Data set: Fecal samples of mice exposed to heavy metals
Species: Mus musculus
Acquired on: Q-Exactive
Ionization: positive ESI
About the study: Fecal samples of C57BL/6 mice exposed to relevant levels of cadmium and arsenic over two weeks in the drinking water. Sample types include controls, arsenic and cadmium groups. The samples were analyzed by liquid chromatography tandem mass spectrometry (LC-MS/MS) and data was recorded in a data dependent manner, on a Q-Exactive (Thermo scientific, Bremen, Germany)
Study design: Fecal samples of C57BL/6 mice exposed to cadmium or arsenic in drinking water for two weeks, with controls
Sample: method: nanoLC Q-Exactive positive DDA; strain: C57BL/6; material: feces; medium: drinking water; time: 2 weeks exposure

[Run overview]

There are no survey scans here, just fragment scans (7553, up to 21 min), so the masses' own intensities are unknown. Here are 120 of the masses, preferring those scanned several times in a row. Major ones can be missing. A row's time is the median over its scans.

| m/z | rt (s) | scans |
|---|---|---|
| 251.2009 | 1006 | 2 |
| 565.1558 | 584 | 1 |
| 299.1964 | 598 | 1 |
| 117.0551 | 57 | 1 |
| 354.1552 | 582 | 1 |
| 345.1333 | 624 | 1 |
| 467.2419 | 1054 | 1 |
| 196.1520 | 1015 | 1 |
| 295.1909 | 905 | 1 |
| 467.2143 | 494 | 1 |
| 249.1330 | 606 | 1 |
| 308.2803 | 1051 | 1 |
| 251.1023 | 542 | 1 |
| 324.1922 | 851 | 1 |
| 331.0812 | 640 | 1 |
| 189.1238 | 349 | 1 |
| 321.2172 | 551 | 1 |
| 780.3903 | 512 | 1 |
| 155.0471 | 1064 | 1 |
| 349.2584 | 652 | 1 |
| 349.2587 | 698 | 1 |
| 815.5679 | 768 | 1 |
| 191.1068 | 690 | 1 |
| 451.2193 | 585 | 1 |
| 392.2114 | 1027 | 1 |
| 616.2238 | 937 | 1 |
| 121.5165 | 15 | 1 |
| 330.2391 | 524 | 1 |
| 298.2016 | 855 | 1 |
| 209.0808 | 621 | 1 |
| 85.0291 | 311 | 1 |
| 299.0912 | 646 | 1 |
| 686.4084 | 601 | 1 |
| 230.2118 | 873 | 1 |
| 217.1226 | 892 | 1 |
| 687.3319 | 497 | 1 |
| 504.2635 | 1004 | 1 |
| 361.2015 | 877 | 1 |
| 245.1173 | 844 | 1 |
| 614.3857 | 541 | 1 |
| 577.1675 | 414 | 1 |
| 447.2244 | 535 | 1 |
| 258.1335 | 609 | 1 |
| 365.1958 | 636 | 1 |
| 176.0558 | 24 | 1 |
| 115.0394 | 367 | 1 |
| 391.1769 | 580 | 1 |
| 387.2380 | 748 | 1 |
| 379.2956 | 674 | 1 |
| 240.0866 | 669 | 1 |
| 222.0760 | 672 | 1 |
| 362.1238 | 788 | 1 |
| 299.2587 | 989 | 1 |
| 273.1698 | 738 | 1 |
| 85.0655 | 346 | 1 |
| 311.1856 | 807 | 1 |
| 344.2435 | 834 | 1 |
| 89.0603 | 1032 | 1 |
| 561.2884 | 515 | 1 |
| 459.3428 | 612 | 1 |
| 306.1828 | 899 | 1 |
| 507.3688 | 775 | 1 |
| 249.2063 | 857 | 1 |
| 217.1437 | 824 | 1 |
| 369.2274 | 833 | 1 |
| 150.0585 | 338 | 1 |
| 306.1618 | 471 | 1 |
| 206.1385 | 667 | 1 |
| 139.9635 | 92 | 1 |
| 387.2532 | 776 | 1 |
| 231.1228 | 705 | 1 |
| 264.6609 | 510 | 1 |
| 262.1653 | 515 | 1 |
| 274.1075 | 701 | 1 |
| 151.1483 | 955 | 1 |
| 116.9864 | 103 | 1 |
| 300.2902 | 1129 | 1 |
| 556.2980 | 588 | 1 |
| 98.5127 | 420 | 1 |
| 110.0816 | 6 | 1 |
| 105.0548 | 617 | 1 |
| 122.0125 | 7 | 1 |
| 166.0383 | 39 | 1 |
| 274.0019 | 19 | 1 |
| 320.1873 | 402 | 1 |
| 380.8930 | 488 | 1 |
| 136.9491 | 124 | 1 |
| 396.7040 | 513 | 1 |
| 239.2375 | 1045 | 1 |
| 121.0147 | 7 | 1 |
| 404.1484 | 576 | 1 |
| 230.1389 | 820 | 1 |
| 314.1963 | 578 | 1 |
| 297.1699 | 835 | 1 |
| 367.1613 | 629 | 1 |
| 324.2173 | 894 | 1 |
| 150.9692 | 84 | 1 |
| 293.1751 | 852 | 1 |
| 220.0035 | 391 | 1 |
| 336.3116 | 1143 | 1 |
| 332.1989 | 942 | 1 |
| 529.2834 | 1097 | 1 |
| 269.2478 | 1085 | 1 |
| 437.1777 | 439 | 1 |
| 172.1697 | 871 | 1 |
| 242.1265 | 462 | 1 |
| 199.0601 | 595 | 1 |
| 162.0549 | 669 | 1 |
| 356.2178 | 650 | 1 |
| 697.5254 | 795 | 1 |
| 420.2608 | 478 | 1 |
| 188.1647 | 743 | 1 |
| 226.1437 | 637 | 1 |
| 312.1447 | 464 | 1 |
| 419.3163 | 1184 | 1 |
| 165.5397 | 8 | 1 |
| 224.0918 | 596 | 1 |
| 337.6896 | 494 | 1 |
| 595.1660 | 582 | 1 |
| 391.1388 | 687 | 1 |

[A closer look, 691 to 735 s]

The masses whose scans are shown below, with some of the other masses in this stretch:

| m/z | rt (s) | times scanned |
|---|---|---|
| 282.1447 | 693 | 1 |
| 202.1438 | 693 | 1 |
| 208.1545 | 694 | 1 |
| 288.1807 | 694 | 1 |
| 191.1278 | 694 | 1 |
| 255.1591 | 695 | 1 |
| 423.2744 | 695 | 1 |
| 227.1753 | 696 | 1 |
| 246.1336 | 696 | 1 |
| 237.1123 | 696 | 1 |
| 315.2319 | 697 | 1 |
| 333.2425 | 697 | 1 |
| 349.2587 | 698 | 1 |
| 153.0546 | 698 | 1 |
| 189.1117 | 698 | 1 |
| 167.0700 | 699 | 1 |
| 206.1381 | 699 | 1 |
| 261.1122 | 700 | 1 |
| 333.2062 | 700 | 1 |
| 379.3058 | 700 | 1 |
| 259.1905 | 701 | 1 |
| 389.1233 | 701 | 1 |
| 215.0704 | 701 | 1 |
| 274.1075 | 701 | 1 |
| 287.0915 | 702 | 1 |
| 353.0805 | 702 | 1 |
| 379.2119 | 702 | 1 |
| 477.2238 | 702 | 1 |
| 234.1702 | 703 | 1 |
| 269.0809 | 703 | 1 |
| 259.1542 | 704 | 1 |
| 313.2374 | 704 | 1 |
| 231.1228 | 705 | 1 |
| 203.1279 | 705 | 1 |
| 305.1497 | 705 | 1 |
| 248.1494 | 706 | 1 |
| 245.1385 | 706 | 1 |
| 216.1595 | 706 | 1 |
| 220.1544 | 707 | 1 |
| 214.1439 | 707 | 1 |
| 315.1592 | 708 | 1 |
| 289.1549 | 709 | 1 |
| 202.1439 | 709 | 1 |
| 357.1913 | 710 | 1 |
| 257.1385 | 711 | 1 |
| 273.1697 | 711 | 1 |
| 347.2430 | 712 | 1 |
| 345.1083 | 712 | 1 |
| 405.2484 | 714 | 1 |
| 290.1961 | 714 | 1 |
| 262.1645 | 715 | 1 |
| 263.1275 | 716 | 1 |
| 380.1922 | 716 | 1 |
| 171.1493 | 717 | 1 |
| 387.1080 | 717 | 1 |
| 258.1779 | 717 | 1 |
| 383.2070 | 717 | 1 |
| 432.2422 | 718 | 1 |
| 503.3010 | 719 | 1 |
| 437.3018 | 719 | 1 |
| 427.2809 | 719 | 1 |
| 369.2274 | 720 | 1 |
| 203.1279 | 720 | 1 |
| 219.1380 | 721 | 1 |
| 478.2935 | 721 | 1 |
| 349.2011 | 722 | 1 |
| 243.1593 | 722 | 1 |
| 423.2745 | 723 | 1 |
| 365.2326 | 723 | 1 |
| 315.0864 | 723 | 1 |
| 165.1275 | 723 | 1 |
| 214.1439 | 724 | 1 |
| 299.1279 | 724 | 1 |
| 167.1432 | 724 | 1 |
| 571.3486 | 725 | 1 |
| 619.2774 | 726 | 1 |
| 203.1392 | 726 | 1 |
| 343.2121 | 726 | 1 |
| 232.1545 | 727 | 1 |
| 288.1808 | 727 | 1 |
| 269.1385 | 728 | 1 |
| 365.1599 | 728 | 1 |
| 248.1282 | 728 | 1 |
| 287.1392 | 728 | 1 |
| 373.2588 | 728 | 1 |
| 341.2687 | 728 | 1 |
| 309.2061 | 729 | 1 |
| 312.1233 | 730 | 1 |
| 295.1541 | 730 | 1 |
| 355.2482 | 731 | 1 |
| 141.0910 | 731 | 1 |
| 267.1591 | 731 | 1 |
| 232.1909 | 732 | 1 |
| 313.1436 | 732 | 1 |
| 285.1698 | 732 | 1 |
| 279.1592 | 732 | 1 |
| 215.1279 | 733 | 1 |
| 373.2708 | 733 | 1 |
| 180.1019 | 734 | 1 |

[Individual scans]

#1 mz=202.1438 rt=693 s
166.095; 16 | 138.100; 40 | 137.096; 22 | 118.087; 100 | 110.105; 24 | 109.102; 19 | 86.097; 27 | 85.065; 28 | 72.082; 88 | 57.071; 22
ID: Ion C10H20NO3+, likely [M+H]+ of C10H19NO3; structure open. Estimated probability 0.98. Likely class: Carboxylic acids and derivatives.
Assigned peaks: 137.096 C9H13O+; 118.087 C5H12NO2+ (C5H8O lost); 109.102 C8H13+ (C2H7NO3 lost); 86.097 C5H12N+; 85.065 C5H9O+; 72.082 C4H10N+; 57.071 C4H9+

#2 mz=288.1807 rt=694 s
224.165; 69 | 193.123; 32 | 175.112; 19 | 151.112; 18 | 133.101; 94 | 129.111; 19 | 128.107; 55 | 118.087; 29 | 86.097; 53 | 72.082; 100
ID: Ion C14H26NO5+, likely [M+H]+ of C14H25NO5; structure open. Estimated probability 0.96. Likely class: Carboxylic acids and derivatives.
Assigned peaks: 224.165 C13H22NO2+ (CH2O2 + H2O lost); 193.123 C12H17O2+; 175.112 C12H15O+; 151.112 C10H15O+; 133.101 C10H13+; 128.107 C7H14NO+; 118.087 C5H12NO2+; 86.097 C5H12N+; 72.082 C4H10N+
Ranked candidates for C14H25NO5 [M+H]+: 0.12 CC(C)C(NC(=O)CCCCCCCC(=O)O)C(=O)O (in silico); 0.88 other

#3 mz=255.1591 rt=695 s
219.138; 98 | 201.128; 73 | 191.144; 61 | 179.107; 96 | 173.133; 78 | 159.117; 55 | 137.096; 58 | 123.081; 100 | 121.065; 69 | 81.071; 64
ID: Ion C14H23O4+, likely [M+H]+ of C14H22O4; structure open. Estimated probability 0.97.
Assigned peaks: 219.138 C14H19O2+ (2 H2O lost); 201.128 C14H17O+ (3 H2O lost); 191.144 C13H19O+ (CH2O2 + H2O lost); 179.107 C11H15O2+ (C3H8O2 lost); 173.133 C13H17+; 159.117 C12H15+; 137.096 C9H13O+; 123.081 C8H11O+; 121.065 C8H9O+; 81.071 C6H9+

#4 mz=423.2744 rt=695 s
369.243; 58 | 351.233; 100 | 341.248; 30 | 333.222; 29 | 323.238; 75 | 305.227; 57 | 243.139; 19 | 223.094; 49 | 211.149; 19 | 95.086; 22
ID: Level 3: related to the [M+H]+ ion of 3a-7,12-diketo-cholanic-acid, CC(CCC(=O)O)C1CCC2C3C(=O)CC4CC(O)CCC4(C)C3CC(=O)C12C, with +H2O (+18.0106 Da). That gives C24H39O6+. Reads as water added: a hydrated form, or a less dehydrated ion of the same compound. The scaffold is a hypothesis.
Assigned peaks: 369.243 C24H33O3+ (3 H2O lost); 351.233 C24H31O2+; 341.248 C23H33O2+; 333.222 C24H29O+; 323.238 C23H31O+; 305.227 C23H29+; 211.149 C16H19+; 95.086 C7H11+

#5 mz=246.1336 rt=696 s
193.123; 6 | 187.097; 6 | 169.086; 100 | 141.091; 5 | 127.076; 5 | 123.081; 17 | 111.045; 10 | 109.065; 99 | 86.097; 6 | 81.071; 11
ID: Ion C11H20NO5+, likely [M+NH4]+ of C11H16O5; structure open. Estimated probability 0.97.
Assigned peaks: 187.097 C9H15O4+ (C2H5NO lost); 169.086 C9H13O3+ (C2H7NO2 lost); 141.091 C8H13O2+; 127.076 C7H11O2+; 123.081 C8H11O+; 111.045 C6H7O2+; 109.065 C7H9O+; 81.071 C6H9+

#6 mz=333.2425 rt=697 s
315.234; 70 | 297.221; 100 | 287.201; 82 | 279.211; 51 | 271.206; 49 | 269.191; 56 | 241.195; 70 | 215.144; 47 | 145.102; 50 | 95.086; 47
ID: Ion formula C21H33O3+; adduct and structure open. Estimated probability 1.00.
Assigned peaks: 315.234 C21H31O2+ (H2O lost); 297.221 C21H29O+ (2 H2O lost); 287.201 C19H27O2+ (C2H6O lost); 279.211 C21H27+ (3 H2O lost); 271.206 C19H27O+ (C2H6O2 lost); 269.191 C19H25O+; 241.195 C18H25+ (C3H8O3 lost); 215.144 C15H19O+; 145.102 C11H13+; 95.086 C7H11+
Ranked candidates for C21H32O3 [M+H]+: 0.08 Alfaxalone, CC(=O)C1CCC2C3CCC4CC(O)CCC4(C)C3C(=O)CC12C; 0.03 12-hydroxypregnane-3,20-dione, CC(=O)C1CCC2C3CCC4CC(=O)CCC4(C)C3CC(O)C12C; 0.89 other

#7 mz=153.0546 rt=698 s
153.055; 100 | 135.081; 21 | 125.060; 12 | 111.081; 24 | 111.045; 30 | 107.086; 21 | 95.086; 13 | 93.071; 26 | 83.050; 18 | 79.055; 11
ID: Ion formula C8H9O3+; adduct and structure open. Estimated probability 1.00.
Assigned peaks: 153.055 C8H9O3+ (precursor); 125.060 C7H9O2+ (CO lost); 111.045 C6H7O2+ (C2H2O lost); 83.050 C5H7O+ (C3H2O2 lost); 79.055 C6H7+ (C2H2O3 lost)

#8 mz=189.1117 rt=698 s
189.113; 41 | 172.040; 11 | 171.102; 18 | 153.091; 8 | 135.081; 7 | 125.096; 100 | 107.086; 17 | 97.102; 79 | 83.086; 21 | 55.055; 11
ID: Level 2: Azelaic acid | C9H16O4 | [M+H]+ | O=C(O)CCCCCCCC(=O)O Shorthand FA 9:1;O2. Class: Fatty Acyls.
Assigned peaks: 189.113 C9H17O4+ (precursor); 171.102 C9H15O3+ (H2O lost); 153.091 C9H13O2+ (2 H2O lost); 135.081 C9H11O+ (3 H2O lost); 125.096 C8H13O+ (CH2O2 + H2O lost); 107.086 C8H11+; 97.102 C7H13+ (C2H4O4 lost); 83.086 C6H11+; 55.055 C4H7+

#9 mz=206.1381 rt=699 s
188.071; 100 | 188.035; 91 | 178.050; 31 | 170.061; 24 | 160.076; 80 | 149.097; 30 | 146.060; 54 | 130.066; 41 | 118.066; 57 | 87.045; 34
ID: Tentative composition C9H20NO4+. This scan alone may not settle the call. Much of the strong signal is not assigned to this ion.

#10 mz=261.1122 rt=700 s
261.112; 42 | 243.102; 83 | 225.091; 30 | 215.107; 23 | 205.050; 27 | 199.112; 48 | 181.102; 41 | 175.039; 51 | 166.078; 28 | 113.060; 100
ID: Ion formula C15H17O4+; adduct and structure open. Estimated probability 1.00.
Assigned peaks: 261.112 C15H17O4+ (precursor); 243.102 C15H15O3+ (H2O lost); 225.091 C15H13O2+ (2 H2O lost); 215.107 C14H15O2+ (CH2O2 lost); 205.050 C11H9O4+ (C4H8 lost); 199.112 C14H15O+ (CH2O3 lost); 181.102 C14H13+ (CH4O4 lost); 175.039 C10H7O3+ (C5H10O lost); 166.078 C13H10+•; 113.060 C6H9O2+

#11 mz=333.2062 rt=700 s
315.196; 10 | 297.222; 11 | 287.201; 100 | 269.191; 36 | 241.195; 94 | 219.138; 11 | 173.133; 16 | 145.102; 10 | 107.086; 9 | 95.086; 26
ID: Ion formula C20H29O4+; adduct and structure open. Estimated probability 1.00. Likely class: Prenol lipids.
Assigned peaks: 315.196 C20H27O3+ (H2O lost); 287.201 C19H27O2+ (CH2O2 lost); 269.191 C19H25O+ (CH2O2 + H2O lost); 241.195 C18H25+ (C2H4O4 lost); 219.138 C14H19O2+; 173.133 C13H17+; 145.102 C11H13+; 107.086 C8H11+; 95.086 C7H11+

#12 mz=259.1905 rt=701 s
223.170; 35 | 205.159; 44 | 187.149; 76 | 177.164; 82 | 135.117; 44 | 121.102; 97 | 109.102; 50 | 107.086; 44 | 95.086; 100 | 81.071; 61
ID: Ion C14H27O4+, likely [M+H]+ of C14H26O4; structure open. Estimated probability 0.89.
Assigned peaks: 223.170 C14H23O2+ (2 H2O lost); 205.159 C14H21O+ (3 H2O lost); 187.149 C14H19+; 177.164 C13H21+; 135.117 C10H15+; 121.102 C9H13+; 109.102 C8H13+; 107.086 C8H11+; 95.086 C7H11+; 81.071 C6H9+

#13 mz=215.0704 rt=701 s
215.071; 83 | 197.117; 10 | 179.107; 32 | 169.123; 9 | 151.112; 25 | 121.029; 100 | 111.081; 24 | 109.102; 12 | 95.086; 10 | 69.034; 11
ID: Ion C13H11O3+, likely [M+H]+ of C13H10O3; structure open. Estimated probability 0.94.
Assigned peaks: 215.071 C13H11O3+ (precursor); 121.029 C7H5O2+ (C6H6O lost); 69.034 C4H5O+
Ranked candidates for C13H10O3 [M+H]+: 0.28 4,4'-Dihydroxybenzophenone, O=C(c1ccc(O)cc1)c1ccc(O)cc1; 0.04 2,4'-Dihydroxybenzophenone, O=C(c1ccc(O)cc1)c1ccccc1O; 0.68 other

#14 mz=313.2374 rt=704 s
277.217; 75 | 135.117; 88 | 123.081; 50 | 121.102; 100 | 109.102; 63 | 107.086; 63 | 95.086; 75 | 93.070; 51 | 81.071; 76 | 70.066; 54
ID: Mass differences fit 2 H2O to 277.217. Low-mass fragments fit 135.117 C10H15+, 121.102 C9H13+, 109.102 C8H13+, 107.086 C8H11+, 95.086 C7H11+, 93.070 C7H9+, 81.071 C6H9+, 70.066 C4H8N+. Possible markers: 70.066 (proline immonium).

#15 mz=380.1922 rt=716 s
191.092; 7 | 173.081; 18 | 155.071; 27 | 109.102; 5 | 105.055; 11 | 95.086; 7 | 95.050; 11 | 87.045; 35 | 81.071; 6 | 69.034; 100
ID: [M+NH4]+ of C16H26O9; best candidate, uncertain: CC(O)CC(=O)OC(C)CC(=O)OC(C)CC(=O)OC(C)CC(=O)O. This scan alone may not settle the call. Estimated probability 0.65.
Assigned peaks: 191.092 C8H15O5+; 173.081 C8H13O4+; 155.071 C8H11O3+; 109.102 C8H13+; 105.055 C4H9O3+; 95.086 C7H11+; 95.050 C6H7O+; 87.045 C4H7O2+; 81.071 C6H9+; 69.034 C4H5O+
Ranked candidates for C16H26O9 [M+NH4]+: 0.65 CC(O)CC(=O)OC(C)CC(=O)OC(C)CC(=O)OC(C)CC(=O)O; 0.35 other

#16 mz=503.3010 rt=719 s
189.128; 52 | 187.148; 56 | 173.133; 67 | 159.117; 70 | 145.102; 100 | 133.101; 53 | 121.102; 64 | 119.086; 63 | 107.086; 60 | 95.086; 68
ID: Low-mass fragments fit 173.133 C13H17+, 159.117 C12H15+, 145.102 C11H13+, 133.101 C10H13+, 121.102 C9H13+, 119.086 C9H11+, 107.086 C8H11+, 95.086 C7H11+.

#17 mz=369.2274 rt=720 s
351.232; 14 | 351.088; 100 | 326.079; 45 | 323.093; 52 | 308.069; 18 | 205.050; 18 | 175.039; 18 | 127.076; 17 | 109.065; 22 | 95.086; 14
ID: Tentative composition C20H33O6+. Much of the strong signal is not assigned to this ion.

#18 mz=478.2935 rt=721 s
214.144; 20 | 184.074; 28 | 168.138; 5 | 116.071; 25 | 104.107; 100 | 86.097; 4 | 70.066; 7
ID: Ion C23H45NO7P+, likely [M+H]+ of C23H44NO7P; structure open. Estimated probability 0.82. Likely class: Glycerophospholipids.
Assigned peaks: 214.144 C11H20NO3+; 184.074 C5H15NO4P+; 168.138 C10H18NO+; 116.071 C5H10NO2+; 104.107 C5H14NO+; 86.097 C5H12N+; 70.066 C4H8N+

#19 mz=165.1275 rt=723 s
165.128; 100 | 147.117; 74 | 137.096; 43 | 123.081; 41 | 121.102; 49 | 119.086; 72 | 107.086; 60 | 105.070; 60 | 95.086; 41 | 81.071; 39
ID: Formula only (level 4): ion C11H17O+; adduct uncertain.
Assigned peaks: 165.128 C11H17O+ (precursor); 147.117 C11H15+ (H2O lost); 137.096 C9H13O+ (C2H4 lost); 123.081 C8H11O+ (C3H6 lost); 121.102 C9H13+ (C2H4O lost); 119.086 C9H11+ (C2H6O lost); 107.086 C8H11+ (C3H6O lost); 105.070 C8H9+ (C3H8O lost); 95.086 C7H11+ (C4H6O lost); 81.071 C6H9+ (C5H8O lost)

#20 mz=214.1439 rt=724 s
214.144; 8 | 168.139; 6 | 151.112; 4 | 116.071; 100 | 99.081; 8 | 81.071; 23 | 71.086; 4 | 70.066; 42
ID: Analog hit: a known compound | CCCCCCCCCCCC(=O)N1CCCC1C(=O)O | [M+H]+ | delta -84.0939 | -C6H12. Likely C11H19NO3, observed as [M+H]+. Suggests C6H12 fewer (shorter chain). Treat the relationship as a lead only.
Assigned peaks: 214.144 C11H20NO3+ (precursor); 168.139 C10H18NO+ (CH2O2 lost); 116.071 C5H10NO2+ (C6H10O lost); 99.081 C6H11O+; 81.071 C6H9+; 71.086 C5H11+; 70.066 C4H8N+

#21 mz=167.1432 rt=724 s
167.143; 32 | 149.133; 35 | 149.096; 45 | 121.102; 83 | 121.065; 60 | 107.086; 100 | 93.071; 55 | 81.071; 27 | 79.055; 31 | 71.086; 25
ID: Ion formula C11H19O+; adduct and structure open. Estimated probability 1.00.
Assigned peaks: 167.143 C11H19O+ (precursor); 149.133 C11H17+ (H2O lost); 121.102 C9H13+ (C2H6O lost); 107.086 C8H11+ (C3H8O lost); 93.071 C7H9+ (C4H10O lost); 81.071 C6H9+ (C5H10O lost); 79.055 C6H7+ (C5H12O lost); 71.086 C5H11+ (C6H8O lost)

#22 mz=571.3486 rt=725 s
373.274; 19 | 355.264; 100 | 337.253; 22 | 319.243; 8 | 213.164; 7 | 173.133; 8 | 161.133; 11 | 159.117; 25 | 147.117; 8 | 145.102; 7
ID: Ion C30H51O10+, likely [M+H]+ of C30H50O10; structure open. Much of the strong signal is not assigned to this ion.

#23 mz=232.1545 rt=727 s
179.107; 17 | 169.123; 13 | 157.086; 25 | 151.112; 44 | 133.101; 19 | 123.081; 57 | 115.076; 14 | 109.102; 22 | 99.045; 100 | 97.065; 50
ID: Ion formula C11H22NO4+; adduct and structure open. Estimated probability 1.00.
Assigned peaks: 179.107 C11H15O2+ (2 H2O + NH3 lost); 169.123 C10H17O2+ (CH5NO2 lost); 157.086 C8H13O3+ (C3H9NO lost); 151.112 C10H15O+; 133.101 C10H13+; 123.081 C8H11O+; 115.076 C6H11O2+; 109.102 C8H13+; 99.045 C5H7O2+; 97.065 C6H9O+

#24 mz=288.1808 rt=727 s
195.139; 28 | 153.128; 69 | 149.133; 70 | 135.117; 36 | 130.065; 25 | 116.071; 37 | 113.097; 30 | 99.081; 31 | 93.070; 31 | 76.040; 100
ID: Ion C14H26NO5+, likely [M+H]+ of C14H25NO5; structure open. Estimated probability 0.91. Likely class: Carboxylic acids and derivatives.
Assigned peaks: 195.139 C12H19O2+ (C2H7NO3 lost); 153.128 C10H17O+; 149.133 C11H17+; 135.117 C10H15+; 130.065 C9H8N+; 116.071 C5H10NO2+; 113.097 C7H13O+; 99.081 C6H11O+; 93.070 C7H9+; 76.040 C2H6NO2+

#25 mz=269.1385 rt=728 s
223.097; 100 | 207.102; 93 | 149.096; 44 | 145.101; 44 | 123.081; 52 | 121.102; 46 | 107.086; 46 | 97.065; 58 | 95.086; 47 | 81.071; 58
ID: Ion formula C14H21O5+; adduct and structure open. Estimated probability 0.99.
Assigned peaks: 223.097 C12H15O4+ (C2H6O lost); 207.102 C12H15O3+ (C2H6O2 lost); 149.096 C10H13O+; 145.101 C11H13+; 123.081 C8H11O+; 121.102 C9H13+; 107.086 C8H11+; 97.065 C6H9O+; 95.086 C7H11+; 81.071 C6H9+

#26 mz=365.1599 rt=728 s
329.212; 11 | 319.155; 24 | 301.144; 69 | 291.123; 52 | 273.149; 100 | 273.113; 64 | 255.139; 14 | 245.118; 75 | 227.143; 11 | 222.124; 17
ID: Ion C19H25O7+, likely [M+H]+ of C19H24O7; structure open. Estimated probability 0.87.
Assigned peaks: 319.155 C18H23O5+ (CH2O2 lost); 301.144 C18H21O4+ (CH2O2 + H2O lost); 291.123 C16H19O5+ (C3H6O2 lost); 273.149 C17H21O3+ (C2H4O4 lost); 273.113 C16H17O4+ (C3H8O3 lost); 255.139 C17H19O2+; 245.118 C15H17O3+; 227.143 C16H19O+

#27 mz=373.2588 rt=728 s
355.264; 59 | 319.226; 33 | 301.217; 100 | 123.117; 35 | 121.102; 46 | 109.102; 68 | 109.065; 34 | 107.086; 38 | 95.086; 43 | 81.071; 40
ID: Low-mass fragments fit 123.117 C9H15+, 121.102 C9H13+, 109.102 C8H13+, 109.065 C7H9O+, 107.086 C8H11+, 95.086 C7H11+, 81.071 C6H9+.

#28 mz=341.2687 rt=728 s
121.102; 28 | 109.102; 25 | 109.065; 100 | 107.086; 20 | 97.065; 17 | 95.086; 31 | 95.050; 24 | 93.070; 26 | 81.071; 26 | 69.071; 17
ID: Ion formula C20H37O4+; adduct and structure open. Estimated probability 1.00.
Assigned peaks: 121.102 C9H13+; 109.102 C8H13+; 109.065 C7H9O+; 107.086 C8H11+; 97.065 C6H9O+; 95.086 C7H11+; 95.050 C6H7O+; 93.070 C7H9+; 81.071 C6H9+; 69.071 C5H9+

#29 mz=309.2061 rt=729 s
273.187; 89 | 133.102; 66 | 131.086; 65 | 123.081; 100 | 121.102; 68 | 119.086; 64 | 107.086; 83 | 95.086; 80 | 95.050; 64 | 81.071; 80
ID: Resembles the [M+H-H2O]+ spectrum of FA 18:2;O3 (m/z 311.2217); the precursor differs by -H2. That gives C18H29O4+. Treat the relationship as a lead only.
Assigned peaks: 273.187 C18H25O2+ (2 H2O lost); 133.102 C10H13+; 131.086 C10H11+; 123.081 C8H11O+; 121.102 C9H13+; 119.086 C9H11+; 107.086 C8H11+; 95.086 C7H11+; 95.050 C6H7O+; 81.071 C6H9+

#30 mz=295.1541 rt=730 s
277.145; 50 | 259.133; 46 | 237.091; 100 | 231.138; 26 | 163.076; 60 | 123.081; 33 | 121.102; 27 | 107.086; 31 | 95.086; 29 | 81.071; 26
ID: Ion formula C16H23O5+; adduct and structure open. Estimated probability 0.98.
Assigned peaks: 277.145 C16H21O4+ (H2O lost); 259.133 C16H19O3+ (2 H2O lost); 163.076 C10H11O2+; 123.081 C8H11O+; 121.102 C9H13+; 107.086 C8H11+; 95.086 C7H11+; 81.071 C6H9+

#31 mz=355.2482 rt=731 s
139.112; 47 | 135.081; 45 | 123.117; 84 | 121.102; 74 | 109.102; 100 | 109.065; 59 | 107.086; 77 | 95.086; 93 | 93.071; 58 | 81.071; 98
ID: Ion C20H35O5+, likely [M+H]+ of C20H34O5; structure open. Estimated probability 0.71.
Assigned peaks: 139.112 C9H15O+; 135.081 C9H11O+; 123.117 C9H15+; 121.102 C9H13+; 109.102 C8H13+; 109.065 C7H9O+; 107.086 C8H11+; 95.086 C7H11+; 93.071 C7H9+; 81.071 C6H9+

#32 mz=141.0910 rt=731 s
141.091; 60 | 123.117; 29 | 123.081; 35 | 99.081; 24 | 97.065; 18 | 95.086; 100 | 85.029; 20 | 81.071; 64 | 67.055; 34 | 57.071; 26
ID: Ion formula C8H13O2+; adduct and structure open. Estimated probability 1.00.
Assigned peaks: 141.091 C8H13O2+ (precursor); 123.081 C8H11O+ (H2O lost); 99.081 C6H11O+ (C2H2O lost); 97.065 C6H9O+ (C2H4O lost); 95.086 C7H11+ (CH2O2 lost); 85.029 C4H5O2+ (C4H8 lost); 81.071 C6H9+ (C2H4O2 lost); 67.055 C5H7+ (C3H6O2 lost); 57.071 C4H9+ (C4H4O2 lost)

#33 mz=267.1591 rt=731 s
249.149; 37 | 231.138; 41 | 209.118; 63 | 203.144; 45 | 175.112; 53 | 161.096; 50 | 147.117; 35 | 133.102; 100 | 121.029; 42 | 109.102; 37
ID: Ion formula C15H23O4+; adduct and structure open. Estimated probability 1.00.
Assigned peaks: 249.149 C15H21O3+ (H2O lost); 231.138 C15H19O2+ (2 H2O lost); 209.118 C12H17O3+ (C3H6O lost); 203.144 C14H19O+ (CH2O2 + H2O lost); 175.112 C12H15O+ (C3H8O3 lost); 161.096 C11H13O+; 147.117 C11H15+; 133.102 C10H13+; 121.029 C7H5O2+; 109.102 C8H13+

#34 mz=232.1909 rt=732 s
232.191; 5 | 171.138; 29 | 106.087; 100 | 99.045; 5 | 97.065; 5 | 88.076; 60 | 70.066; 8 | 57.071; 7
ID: Likely N,N-bis(2-hydroxyethyl)octanamide, CCCCCCCC(=O)N(CCO)CCO (C12H25NO3, [M+H]+). Estimated probability 0.78. Likely class: Fatty Acyls.
Assigned peaks: 232.191 C12H26NO3+ (precursor); 171.138 C10H19O2+ (C2H7NO lost); 106.087 C4H12NO2+; 99.045 C5H7O2+; 97.065 C6H9O+; 88.076 C4H10NO+; 70.066 C4H8N+; 57.071 C4H9+
Ranked candidates for C12H25NO3 [M+H]+: 0.78 N,N-bis(2-hydroxyethyl)octanamide, CCCCCCCC(=O)N(CCO)CCO; 0.22 other

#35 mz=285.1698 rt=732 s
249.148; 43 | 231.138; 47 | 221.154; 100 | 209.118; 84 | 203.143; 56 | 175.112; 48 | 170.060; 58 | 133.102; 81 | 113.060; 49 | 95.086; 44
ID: Ion C15H25O5+, likely [M+H]+ of C15H24O5; structure open. Estimated probability 0.94.
Assigned peaks: 231.138 C15H19O2+ (3 H2O lost); 221.154 C14H21O2+ (CH2O2 + H2O lost); 209.118 C12H17O3+ (C3H8O2 lost); 203.143 C14H19O+; 175.112 C12H15O+; 133.102 C10H13+; 113.060 C6H9O2+; 95.086 C7H11+
Ranked candidates for C15H24O5 [M+H]+: 0.04 Dihydroartemisinin, CC1CCC2C(C)C(O)OC3OC4(C)CCC1C32OO4; 0.04 CC1CCC2C(C)CCC3C(C)C(=O)OC(O1)C23OO; 0.03 CC1CCC2C(C)C(O)OC3OCC4(C)CC1C32OO4; 0.89 other

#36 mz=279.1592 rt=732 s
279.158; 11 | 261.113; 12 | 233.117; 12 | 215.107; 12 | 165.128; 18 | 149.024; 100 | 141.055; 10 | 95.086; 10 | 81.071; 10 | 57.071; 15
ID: Ion C16H23O4+, likely [M+H]+ of C16H22O4; structure open. Estimated probability 1.00. Likely class: Benzene and substituted derivatives.
Assigned peaks: 279.158 C16H23O4+ (precursor); 233.117 C14H17O3+ (C2H6O lost); 215.107 C14H15O2+; 165.128 C11H17O+; 149.024 C8H5O3+; 141.055 C7H9O3+; 95.086 C7H11+; 81.071 C6H9+; 57.071 C4H9+
Ranked candidates for C16H22O4 [M+H]+: 0.17 Dibutyl phthalate, CCCCOC(=O)c1ccccc1C(=O)OCCCC; 0.06 Diisobutyl phthalate, CC(C)COC(=O)c1ccccc1C(=O)OCC(C)C; 0.05 bis(2-methylpropyl) benzene-1,4-dicarboxylate, CC(C)COC(=O)c1ccc(C(=O)OCC(C)C)cc1; 0.03 Octyl hydrogen phthalate, CCCCCCCCOC(=O)c1ccccc1C(=O)O; 0.03 Butyl isobutyl phthalate, CCCCOC(=O)c1ccccc1C(=O)OCC(C)C; 0.66 other

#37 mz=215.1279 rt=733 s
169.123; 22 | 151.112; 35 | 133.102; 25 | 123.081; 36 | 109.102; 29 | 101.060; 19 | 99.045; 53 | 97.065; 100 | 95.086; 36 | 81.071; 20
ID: Ion C11H19O4+, likely [M+H]+ of C11H18O4; structure open. Estimated probability 0.92.
Assigned peaks: 169.123 C10H17O2+ (CH2O2 lost); 151.112 C10H15O+ (CH2O2 + H2O lost); 133.102 C10H13+; 123.081 C8H11O+ (C3H8O3 lost); 109.102 C8H13+; 101.060 C5H9O2+; 99.045 C5H7O2+; 97.065 C6H9O+; 95.086 C7H11+; 81.071 C6H9+

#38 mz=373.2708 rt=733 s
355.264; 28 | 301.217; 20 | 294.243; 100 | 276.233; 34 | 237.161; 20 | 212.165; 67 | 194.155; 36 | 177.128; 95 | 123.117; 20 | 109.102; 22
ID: Formula candidates: C19H37N2O5+, score 0.50. Low-mass fragments fit 123.117 C9H15+, 109.102 C8H13+.

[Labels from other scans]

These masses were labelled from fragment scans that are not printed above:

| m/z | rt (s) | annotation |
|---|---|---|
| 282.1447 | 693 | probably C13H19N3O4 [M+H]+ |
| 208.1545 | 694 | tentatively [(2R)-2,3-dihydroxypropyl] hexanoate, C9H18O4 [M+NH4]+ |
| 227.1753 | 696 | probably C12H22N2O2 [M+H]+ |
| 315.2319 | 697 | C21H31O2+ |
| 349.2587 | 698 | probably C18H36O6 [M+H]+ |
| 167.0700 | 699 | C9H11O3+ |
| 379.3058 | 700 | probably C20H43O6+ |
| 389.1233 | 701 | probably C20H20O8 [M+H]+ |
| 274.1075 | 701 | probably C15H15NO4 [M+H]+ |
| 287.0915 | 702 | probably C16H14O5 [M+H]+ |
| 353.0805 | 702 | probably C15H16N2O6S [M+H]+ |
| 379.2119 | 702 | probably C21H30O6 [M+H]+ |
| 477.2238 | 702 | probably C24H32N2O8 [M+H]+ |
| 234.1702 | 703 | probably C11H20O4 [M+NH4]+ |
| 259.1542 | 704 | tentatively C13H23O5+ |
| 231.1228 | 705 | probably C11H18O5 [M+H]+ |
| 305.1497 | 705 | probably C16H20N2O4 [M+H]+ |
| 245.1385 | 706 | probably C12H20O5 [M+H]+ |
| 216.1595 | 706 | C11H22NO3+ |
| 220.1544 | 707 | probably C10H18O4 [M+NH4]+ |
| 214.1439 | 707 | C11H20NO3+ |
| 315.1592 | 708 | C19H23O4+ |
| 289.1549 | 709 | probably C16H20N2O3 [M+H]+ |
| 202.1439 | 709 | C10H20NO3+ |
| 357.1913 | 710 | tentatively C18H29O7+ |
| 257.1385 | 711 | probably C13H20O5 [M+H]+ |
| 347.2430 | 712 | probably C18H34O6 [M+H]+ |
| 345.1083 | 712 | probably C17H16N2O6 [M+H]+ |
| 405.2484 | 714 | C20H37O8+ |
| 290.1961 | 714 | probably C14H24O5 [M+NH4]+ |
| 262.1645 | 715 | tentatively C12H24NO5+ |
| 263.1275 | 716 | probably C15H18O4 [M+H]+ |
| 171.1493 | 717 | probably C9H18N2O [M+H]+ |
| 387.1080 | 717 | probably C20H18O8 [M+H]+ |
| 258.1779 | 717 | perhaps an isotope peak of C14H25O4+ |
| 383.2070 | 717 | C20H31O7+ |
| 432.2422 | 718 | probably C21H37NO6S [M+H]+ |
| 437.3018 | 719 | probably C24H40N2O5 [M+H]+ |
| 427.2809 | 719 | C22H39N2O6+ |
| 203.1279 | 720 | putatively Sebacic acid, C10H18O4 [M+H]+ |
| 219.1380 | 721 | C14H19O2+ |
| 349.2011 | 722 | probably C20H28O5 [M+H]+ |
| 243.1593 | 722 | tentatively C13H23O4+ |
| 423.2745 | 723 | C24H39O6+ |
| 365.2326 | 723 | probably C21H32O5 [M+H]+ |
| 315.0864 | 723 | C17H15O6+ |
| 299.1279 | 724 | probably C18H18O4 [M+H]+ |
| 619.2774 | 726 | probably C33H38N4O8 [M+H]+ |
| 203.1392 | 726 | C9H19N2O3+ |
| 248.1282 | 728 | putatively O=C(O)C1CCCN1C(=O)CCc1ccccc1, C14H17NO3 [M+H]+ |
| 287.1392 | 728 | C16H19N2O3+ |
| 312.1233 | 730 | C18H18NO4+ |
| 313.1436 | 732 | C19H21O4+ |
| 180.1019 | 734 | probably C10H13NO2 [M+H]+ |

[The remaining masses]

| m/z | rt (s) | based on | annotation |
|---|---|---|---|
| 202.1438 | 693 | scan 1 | probably C10H19NO3 [M+H]+ |
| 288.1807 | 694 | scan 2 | probably C14H25NO5 [M+H]+ |
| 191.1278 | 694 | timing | probably [M+H]+ of the molecule that gives 208.1545 (tentatively [(2R)-2,3-dihydroxypropyl] hexanoate) |
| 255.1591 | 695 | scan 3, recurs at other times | probably C14H22O4 [M+H]+ (perhaps background, or a peak's tail) |
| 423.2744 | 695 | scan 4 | C24H39O6+ |
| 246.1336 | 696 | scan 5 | probably C11H16O5 [M+NH4]+ |
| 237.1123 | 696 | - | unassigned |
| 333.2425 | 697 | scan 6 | C21H33O3+ |
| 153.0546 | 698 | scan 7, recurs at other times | C8H9O3+ (perhaps background, or a peak's tail) |
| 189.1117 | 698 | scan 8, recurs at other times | putatively Azelaic acid, C9H16O4 [M+H]+ (perhaps background, or a peak's tail) |
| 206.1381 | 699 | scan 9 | tentatively C9H20NO4+ (the spectrum may be mixed) |
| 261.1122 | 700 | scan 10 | C15H17O4+ |
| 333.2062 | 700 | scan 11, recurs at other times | C20H29O4+ (perhaps background, or a peak's tail) |
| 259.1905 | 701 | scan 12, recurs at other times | probably C14H26O4 [M+H]+ (perhaps background, or a peak's tail) |
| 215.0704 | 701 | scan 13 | probably C13H10O3 [M+H]+ |
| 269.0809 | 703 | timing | probably [M+H-H2O]+ of the molecule that gives 287.0915 (C16H14O5) |
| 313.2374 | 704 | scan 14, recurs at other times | unassigned (perhaps background, or a peak's tail) |
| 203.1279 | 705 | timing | probably [M+H]+ of the molecule that gives 220.1544 (C10H18O4) |
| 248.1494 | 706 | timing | probably [M+NH4]+ of the molecule that gives 231.1228 (C11H18O5) |
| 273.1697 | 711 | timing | probably [M+H]+ of the molecule that gives 290.1961 (C14H24O5) |
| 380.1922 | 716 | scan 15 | tentatively CC(O)CC(=O)OC(C)CC(=O)OC(C)CC(=O)OC(C)CC(=O)O, C16H26O9 [M+NH4]+ |
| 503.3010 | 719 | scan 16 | unassigned |
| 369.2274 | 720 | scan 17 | tentatively C20H33O6+ (the spectrum may be mixed) |
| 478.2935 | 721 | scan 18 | probably C23H44NO7P [M+H]+ |
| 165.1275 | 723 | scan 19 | C11H17O+ |
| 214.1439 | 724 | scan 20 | probably C11H19NO3 [M+H]+ |
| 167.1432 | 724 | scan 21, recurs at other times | C11H19O+ (perhaps background, or a peak's tail) |
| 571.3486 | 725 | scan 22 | probably C30H50O10 [M+H]+ (the spectrum may be mixed) |
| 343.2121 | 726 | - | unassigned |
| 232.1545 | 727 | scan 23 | C11H22NO4+ |
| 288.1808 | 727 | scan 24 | probably C14H25NO5 [M+H]+ |
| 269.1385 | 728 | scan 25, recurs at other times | C14H21O5+ (perhaps background, or a peak's tail) |
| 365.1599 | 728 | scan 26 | probably C19H24O7 [M+H]+ |
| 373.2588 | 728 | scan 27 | unassigned |
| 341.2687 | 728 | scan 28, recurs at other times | C20H37O4+ (perhaps background, or a peak's tail) |
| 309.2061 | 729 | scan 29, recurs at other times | C18H29O4+ (perhaps background, or a peak's tail) |
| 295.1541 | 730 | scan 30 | C16H23O5+ |
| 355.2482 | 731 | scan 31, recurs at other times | probably C20H34O5 [M+H]+ (perhaps background, or a peak's tail) |
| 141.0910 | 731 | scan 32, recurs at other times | C8H13O2+ (perhaps background, or a peak's tail) |
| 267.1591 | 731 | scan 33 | C15H23O4+ |
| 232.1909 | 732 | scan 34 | likely N,N-bis(2-hydroxyethyl)octanamide, C12H25NO3 [M+H]+, usually a lab contaminant |
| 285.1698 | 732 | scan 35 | probably C15H24O5 [M+H]+ |
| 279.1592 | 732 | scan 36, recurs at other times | probably C16H22O4 [M+H]+ (perhaps background, or a peak's tail) |
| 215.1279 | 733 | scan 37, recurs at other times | probably C11H18O4 [M+H]+ (perhaps background, or a peak's tail) |
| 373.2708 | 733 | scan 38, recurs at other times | unassigned (perhaps background, or a peak's tail) |

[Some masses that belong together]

- At 694 s, 2 masses probably come from one molecule, tentatively [(2R)-2,3-dihydroxypropyl] hexanoate (C9H18O4): 208.1545 [M+NH4]+ and 191.1278 [M+H]+.
- At 702 s, 2 masses probably come from one molecule, C16H14O5: 287.0915 [M+H]+ and 269.0809 [M+H-H2O]+.
- At 705 s, 2 masses probably come from one molecule, C11H18O5: 231.1228 [M+H]+ and 248.1494 [M+NH4]+.
- At 707 s, 2 masses probably come from one molecule, C10H18O4: 220.1544 [M+NH4]+ and 203.1279 [M+H]+.
- At 714 s, 2 masses probably come from one molecule, C14H24O5: 290.1961 [M+NH4]+ and 273.1697 [M+H]+.